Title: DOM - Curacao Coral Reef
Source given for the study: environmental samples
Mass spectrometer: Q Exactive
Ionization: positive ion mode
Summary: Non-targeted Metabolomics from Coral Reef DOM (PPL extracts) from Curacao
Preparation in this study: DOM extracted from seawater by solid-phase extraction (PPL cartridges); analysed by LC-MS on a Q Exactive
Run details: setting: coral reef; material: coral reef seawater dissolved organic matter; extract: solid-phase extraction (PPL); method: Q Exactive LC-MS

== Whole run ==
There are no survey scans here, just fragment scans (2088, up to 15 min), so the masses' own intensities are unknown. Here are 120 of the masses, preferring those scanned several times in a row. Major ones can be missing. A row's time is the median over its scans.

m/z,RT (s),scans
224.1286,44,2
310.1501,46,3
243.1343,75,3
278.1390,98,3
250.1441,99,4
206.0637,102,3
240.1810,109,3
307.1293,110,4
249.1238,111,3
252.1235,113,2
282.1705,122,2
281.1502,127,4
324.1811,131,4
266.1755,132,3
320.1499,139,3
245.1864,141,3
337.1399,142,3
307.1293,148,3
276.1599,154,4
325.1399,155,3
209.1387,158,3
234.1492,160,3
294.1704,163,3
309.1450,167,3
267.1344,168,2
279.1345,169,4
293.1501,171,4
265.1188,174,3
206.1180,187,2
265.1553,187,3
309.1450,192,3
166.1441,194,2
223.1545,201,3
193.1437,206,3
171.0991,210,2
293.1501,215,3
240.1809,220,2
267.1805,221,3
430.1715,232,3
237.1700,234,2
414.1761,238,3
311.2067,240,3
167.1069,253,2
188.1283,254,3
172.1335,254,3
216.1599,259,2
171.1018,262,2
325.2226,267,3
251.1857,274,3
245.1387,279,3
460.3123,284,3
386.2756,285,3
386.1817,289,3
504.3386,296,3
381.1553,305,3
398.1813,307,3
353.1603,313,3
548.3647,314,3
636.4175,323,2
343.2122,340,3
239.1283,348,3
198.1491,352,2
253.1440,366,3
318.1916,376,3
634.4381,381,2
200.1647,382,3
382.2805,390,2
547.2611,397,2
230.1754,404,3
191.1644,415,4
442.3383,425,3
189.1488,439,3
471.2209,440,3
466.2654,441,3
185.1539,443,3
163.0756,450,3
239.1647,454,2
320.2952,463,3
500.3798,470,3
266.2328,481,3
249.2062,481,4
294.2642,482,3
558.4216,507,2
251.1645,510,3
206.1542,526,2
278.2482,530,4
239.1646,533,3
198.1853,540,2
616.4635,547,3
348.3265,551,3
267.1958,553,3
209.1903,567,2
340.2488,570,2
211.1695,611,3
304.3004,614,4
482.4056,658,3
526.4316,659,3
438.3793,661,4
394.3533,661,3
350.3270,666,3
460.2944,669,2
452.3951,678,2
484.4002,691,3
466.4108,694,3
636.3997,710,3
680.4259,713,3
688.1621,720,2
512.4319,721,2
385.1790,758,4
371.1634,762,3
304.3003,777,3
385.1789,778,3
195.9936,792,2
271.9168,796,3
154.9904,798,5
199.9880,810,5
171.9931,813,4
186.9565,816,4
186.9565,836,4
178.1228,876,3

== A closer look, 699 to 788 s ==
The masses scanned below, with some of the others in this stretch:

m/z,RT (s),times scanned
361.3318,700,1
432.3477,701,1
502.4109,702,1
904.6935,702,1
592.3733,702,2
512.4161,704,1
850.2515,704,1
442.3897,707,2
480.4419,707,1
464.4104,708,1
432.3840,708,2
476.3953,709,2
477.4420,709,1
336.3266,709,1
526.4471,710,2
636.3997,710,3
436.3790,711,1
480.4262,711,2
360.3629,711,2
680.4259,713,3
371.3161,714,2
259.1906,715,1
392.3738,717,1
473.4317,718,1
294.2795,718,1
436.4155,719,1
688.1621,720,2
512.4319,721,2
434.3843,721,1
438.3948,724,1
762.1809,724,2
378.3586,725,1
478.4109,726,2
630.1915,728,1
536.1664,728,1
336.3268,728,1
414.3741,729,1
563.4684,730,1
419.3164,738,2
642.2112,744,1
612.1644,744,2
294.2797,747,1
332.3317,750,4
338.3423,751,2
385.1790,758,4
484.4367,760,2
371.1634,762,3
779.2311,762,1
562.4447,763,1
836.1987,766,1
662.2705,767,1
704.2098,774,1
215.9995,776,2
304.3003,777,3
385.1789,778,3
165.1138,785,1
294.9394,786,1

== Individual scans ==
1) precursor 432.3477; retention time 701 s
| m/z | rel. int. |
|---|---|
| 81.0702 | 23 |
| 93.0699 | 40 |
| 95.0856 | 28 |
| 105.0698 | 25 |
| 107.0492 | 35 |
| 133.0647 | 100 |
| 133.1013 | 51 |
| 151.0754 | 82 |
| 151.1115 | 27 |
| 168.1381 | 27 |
[M+H]+ of C27H45NO3; a weak lead is CCCCCCCCC=CCCCCCCCC(=O)NC(CO)Cc1ccc(O)cc1 or something close to it. Confidence 0.50.
Structure candidates for C27H45NO3 [M+H]+, most likely first: 12% CCCCCCCCC=CCCCCCCCC(=O)NC(CO)Cc1ccc(O)cc1 | 88% other
Assigned peaks: 81.0702: C6H9+ | 93.0699: C7H9+ | 95.0856: C7H11+ | 105.0698: C8H9+ | 107.0492: C7H7O+ | 133.0647: C9H9O+ | 133.1013: C10H13+ | 151.0754: C9H11O2+ | 151.1115: C10H15O+ | 168.1381: C10H18NO+

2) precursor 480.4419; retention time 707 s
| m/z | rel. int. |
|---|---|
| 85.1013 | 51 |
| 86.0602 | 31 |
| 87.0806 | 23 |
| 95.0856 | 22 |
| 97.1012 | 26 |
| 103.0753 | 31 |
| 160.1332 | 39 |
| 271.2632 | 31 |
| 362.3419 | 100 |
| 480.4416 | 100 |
Tentative composition C30H58NO3+. Confidence 0.53.
Assigned peaks: 85.1013: C6H13+ | 86.0602: C4H8NO+ | 87.0806: C5H11O+ | 95.0856: C7H11+ | 97.1012: C7H13+ | 103.0753: C5H11O2+ | 160.1332: C8H18NO2+ | 271.2632: C17H35O2+ | 362.3419: C24H44NO+ | 480.4416: C30H58NO3+ (precursor)

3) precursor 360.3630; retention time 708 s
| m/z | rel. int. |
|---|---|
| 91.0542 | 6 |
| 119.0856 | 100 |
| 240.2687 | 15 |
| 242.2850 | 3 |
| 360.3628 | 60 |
The ion is C25H46N+. Confidence 1.00.
Assigned peaks: 91.0542: C7H7+ | 119.0856: C9H11+ | 240.2687: C16H34N+ | 360.3628: C25H46N+ (precursor)

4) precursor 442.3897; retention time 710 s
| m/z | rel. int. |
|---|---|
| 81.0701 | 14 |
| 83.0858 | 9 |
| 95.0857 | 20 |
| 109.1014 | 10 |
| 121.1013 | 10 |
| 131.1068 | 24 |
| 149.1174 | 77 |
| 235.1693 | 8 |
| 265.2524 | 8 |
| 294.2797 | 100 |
Tentative composition C26H52NO4+. Confidence 0.88.
Assigned peaks: 81.0701: C6H9+ | 83.0858: C6H11+ | 95.0857: C7H11+ | 109.1014: C8H13+ | 121.1013: C9H13+ | 131.1068: C7H15O2+ | 149.1174: C7H17O3+ | 235.1693: C15H23O2+ | 265.2524: C18H33O+ | 294.2797: C19H36NO+

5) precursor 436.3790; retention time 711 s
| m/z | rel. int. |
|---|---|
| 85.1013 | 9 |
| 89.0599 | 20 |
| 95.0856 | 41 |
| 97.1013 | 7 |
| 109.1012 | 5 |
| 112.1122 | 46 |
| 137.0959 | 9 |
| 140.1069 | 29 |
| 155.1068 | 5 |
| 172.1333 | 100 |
The ion is C27H50NO3+. Confidence 0.99.
Assigned peaks: 85.1013: C6H13+ | 95.0856: C7H11+ | 97.1013: C7H13+ | 109.1012: C8H13+ | 112.1122: C7H14N+ | 137.0959: C9H13O+ | 140.1069: C8H14NO+ | 155.1068: C9H15O2+ | 172.1333: C9H18NO2+

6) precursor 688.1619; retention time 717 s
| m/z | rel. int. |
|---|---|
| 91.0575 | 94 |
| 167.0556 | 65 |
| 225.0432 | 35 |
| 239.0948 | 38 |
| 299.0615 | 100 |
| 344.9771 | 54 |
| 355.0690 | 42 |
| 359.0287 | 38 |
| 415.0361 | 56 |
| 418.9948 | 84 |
Reads as siloxane background ion. Confidence 0.95.

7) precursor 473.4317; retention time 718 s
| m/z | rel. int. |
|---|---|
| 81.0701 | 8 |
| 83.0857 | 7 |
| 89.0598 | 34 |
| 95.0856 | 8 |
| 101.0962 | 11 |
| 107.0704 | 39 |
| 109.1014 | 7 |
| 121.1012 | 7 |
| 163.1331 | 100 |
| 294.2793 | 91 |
Tentative composition C27H57N2O4+. Another ion of the same compound would help confirm this. Confidence 0.79.
Assigned peaks: 81.0701: C6H9+ | 83.0857: C6H11+ | 95.0856: C7H11+ | 101.0962: C6H13O+ | 107.0704: C4H11O3+ | 109.1014: C8H13+ | 121.1012: C9H13+ | 163.1331: C8H19O3+

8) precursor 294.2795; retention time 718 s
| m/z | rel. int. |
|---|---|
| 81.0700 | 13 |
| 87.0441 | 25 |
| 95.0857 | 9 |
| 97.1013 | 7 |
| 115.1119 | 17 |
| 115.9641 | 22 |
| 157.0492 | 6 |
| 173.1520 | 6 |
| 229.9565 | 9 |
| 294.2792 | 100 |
Tentative composition C19H36NO+.

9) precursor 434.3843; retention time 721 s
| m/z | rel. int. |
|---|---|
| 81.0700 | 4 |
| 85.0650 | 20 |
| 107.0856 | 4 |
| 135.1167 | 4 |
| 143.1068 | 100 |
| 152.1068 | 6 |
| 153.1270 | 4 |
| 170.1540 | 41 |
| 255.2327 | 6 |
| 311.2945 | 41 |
Tentative composition C24H52NO5+. Another ion of the same compound would help confirm this. Confidence 0.62.
Assigned peaks: 85.0650: C5H9O+ | 107.0856: C8H11+ | 143.1068: C8H15O2+ | 152.1068: C9H14NO+ | 170.1540: C10H20NO+

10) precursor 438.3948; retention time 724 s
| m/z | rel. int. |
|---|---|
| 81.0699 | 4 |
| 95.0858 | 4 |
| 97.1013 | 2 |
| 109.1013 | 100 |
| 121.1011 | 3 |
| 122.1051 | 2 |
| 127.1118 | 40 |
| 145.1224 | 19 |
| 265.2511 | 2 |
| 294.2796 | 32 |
Likely formula C27H51NO3 ([M+H]+, ion C27H52NO3+). Confidence 0.73.
Assigned peaks: 81.0699: C6H9+ | 95.0858: C7H11+ | 109.1013: C8H13+ | 127.1118: C8H15O+ | 145.1224: C8H17O2+ | 294.2796: C19H36NO+

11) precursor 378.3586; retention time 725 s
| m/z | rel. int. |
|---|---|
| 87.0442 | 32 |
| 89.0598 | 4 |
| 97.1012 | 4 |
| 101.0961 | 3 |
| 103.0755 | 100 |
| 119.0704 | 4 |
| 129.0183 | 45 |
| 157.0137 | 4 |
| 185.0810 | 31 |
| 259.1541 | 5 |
By mass alone: 129.0183 C5H5O4+, 103.0755 C5H11O2+, 87.0442 C4H7O2+. No confident formula. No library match.

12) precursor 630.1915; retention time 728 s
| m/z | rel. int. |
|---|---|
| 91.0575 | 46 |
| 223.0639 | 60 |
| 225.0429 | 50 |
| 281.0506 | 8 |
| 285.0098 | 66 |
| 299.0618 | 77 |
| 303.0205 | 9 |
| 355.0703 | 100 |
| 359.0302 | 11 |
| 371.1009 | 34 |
Reads as siloxane background ion. Confidence 0.95.

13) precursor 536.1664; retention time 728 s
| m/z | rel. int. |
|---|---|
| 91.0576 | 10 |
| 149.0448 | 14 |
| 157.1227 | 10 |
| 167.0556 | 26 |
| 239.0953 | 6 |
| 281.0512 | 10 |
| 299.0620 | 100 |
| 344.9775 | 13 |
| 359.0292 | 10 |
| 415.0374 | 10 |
By mass alone: 157.1227 C9H17O2+, 149.0448 C5H9O5+. No confident formula. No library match.

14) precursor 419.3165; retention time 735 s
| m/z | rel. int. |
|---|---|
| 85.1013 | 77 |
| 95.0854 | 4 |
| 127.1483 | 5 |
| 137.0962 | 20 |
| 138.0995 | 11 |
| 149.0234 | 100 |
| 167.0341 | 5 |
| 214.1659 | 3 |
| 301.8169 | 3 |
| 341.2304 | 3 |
[M+H]+ of C26H42O4; a weak lead is Diisononyl phthalate, CC(C)CCCCCCOC(=O)c1ccccc1C(=O)OCCCCCCC(C)C or something close to it. Confidence 0.51.
Assigned peaks: 85.1013: C6H13+ | 127.1483: C9H19+ | 137.0962: C9H13O+ | 149.0234: C8H5O3+ | 167.0341: C8H7O4+

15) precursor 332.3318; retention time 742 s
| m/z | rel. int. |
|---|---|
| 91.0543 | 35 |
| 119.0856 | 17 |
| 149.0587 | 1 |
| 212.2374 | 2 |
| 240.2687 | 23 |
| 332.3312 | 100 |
[M]+ of C23H42N; a weak lead is Benzyl-dimethyl-tetradecylammonium, CCCCCCCCCCCCCC[N+](C)(C)Cc1ccccc1 or something close to it. Confidence 0.54.
Assigned peaks: 91.0543: C7H7+ | 119.0856: C9H11+ | 212.2374: C14H30N+ | 240.2687: C16H34N+ (C7H8 lost) | 332.3312: C23H42N+ (precursor)

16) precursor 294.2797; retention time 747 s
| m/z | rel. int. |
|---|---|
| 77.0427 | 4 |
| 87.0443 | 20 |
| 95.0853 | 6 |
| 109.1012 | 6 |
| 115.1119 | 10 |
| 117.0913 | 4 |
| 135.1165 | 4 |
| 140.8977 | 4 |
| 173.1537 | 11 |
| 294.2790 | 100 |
Tentative composition C19H36NO+.

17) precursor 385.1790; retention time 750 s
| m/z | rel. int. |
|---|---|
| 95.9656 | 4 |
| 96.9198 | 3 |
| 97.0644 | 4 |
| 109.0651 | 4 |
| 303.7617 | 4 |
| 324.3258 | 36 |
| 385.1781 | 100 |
By mass alone: 109.0651 C7H9O+, 97.0644 C6H9O+. No confident formula. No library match.

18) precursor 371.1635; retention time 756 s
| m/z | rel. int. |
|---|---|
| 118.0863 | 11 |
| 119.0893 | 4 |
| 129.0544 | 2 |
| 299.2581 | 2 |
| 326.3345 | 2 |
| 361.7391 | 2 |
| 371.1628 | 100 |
By mass alone: 129.0544 C6H9O3+, 118.0863 C5H12NO2+. Ranked ion formulas (unconfirmed): C17H27N2O5S+ 0.08. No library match.

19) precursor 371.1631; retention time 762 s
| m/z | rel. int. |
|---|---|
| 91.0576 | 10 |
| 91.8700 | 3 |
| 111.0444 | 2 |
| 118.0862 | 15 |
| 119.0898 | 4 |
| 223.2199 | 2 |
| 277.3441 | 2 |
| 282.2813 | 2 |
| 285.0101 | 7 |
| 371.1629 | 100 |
By mass alone: 118.0862 C5H12NO2+, 111.0444 C6H7O2+. No confident formula. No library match.

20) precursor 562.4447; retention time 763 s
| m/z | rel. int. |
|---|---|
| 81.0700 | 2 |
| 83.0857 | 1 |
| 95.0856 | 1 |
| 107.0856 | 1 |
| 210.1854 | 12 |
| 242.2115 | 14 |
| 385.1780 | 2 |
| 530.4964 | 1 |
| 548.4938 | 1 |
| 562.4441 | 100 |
Tentative composition C32H61NNaO5+. Another ion of the same compound would help confirm this. Confidence 0.75.
Assigned peaks: 81.0700: C6H9+ | 83.0857: C6H11+ | 95.0856: C7H11+ | 107.0856: C8H11+ | 210.1854: C13H24NO+ | 242.2115: C14H28NO2+ | 562.4441: C32H61NNaO5+ (precursor)

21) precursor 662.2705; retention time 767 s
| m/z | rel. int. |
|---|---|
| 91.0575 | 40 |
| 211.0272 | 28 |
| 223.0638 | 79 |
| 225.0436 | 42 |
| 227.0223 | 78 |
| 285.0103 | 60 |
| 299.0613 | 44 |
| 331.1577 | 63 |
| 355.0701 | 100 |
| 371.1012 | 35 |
Reads as siloxane background ion. Confidence 0.95.

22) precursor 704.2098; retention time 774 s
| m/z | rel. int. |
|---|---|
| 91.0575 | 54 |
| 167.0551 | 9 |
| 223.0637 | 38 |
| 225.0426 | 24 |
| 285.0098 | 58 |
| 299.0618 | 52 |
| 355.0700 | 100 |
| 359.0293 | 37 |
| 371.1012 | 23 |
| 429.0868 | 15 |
Reads as siloxane background ion. Confidence 0.95.

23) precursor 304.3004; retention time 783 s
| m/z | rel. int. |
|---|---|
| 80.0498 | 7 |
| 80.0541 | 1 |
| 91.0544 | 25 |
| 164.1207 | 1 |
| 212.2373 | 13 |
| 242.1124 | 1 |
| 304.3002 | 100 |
[M]+ of C21H38N; a weak lead is Benzododecinium, CCCCCCCCCCCC[N+](C)(C)Cc1ccccc1 or something close to it. Confidence 0.67.
Assigned peaks: 80.0498: C5H6N+ | 91.0544: C7H7+ | 212.2373: C14H30N+ (C7H8 lost) | 304.3002: C21H38N+ (precursor)

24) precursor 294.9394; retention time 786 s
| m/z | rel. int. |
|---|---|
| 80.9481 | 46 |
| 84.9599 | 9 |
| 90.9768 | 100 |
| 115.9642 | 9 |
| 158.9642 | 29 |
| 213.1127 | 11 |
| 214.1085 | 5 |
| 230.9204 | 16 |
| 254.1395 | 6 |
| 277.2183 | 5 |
Reads as salt cluster ion. Confidence 0.80.

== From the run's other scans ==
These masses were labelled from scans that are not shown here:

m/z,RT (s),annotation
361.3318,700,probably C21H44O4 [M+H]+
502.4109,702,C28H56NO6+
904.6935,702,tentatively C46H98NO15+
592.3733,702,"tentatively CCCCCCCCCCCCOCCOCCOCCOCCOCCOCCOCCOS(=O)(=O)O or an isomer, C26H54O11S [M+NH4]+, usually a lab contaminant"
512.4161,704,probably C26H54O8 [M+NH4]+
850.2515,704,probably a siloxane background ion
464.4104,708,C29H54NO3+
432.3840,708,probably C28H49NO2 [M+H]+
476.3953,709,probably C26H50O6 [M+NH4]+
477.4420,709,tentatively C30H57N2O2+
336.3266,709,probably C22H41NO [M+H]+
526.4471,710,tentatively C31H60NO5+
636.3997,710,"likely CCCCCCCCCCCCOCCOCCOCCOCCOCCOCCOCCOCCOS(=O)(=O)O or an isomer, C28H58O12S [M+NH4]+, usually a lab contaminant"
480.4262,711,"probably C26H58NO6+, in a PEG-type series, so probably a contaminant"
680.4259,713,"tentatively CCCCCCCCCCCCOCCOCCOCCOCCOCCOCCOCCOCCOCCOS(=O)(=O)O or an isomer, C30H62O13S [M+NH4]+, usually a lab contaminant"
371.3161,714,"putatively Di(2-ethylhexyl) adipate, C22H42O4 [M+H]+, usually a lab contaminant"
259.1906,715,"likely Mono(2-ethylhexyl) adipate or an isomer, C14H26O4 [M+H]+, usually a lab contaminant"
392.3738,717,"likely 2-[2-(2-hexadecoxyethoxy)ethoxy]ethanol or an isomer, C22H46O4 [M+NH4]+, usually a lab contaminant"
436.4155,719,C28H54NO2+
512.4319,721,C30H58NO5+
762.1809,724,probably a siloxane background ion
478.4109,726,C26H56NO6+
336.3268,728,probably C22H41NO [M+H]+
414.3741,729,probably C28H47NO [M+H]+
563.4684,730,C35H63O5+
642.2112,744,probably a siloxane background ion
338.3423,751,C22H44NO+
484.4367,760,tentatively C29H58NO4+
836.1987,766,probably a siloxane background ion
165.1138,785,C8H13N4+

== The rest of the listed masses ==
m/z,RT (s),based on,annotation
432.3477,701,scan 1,"tentatively CCCCCCCCC=CCCCCCCCC(=O)NC(CO)Cc1ccc(O)cc1 or an isomer, C27H45NO3 [M+H]+"
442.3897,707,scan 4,tentatively C26H52NO4+
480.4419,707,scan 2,tentatively C30H58NO3+
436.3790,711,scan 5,C27H50NO3+
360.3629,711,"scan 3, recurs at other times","C25H46N+ (perhaps background, or a peak's tail)"
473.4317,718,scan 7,tentatively C27H57N2O4+
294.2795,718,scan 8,tentatively C19H36NO+
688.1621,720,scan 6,probably a siloxane background ion
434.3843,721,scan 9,tentatively C24H52NO5+
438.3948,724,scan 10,probably C27H51NO3 [M+H]+
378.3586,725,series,"probably an ethoxylated polymer, one of a series 44.026 Da apart in neutral mass"
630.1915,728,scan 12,probably a siloxane background ion
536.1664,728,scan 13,unknown
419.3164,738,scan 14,"tentatively Diisononyl phthalate or an isomer, C26H42O4 [M+H]+, usually a lab contaminant"
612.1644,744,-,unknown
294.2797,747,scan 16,tentatively C19H36NO+
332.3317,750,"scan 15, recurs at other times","tentatively Benzyl-dimethyl-tetradecylammonium or an isomer, C23H42N [M]+, usually a lab contaminant (perhaps background, or a peak's tail)"
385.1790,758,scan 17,unknown
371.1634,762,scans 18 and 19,unknown
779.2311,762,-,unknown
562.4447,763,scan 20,tentatively C32H61NNaO5+
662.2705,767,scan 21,probably a siloxane background ion
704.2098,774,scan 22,probably a siloxane background ion
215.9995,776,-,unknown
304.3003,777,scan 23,"tentatively Benzododecinium or an isomer, C21H38N [M]+, usually a lab contaminant"
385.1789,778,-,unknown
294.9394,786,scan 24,probably a salt cluster ion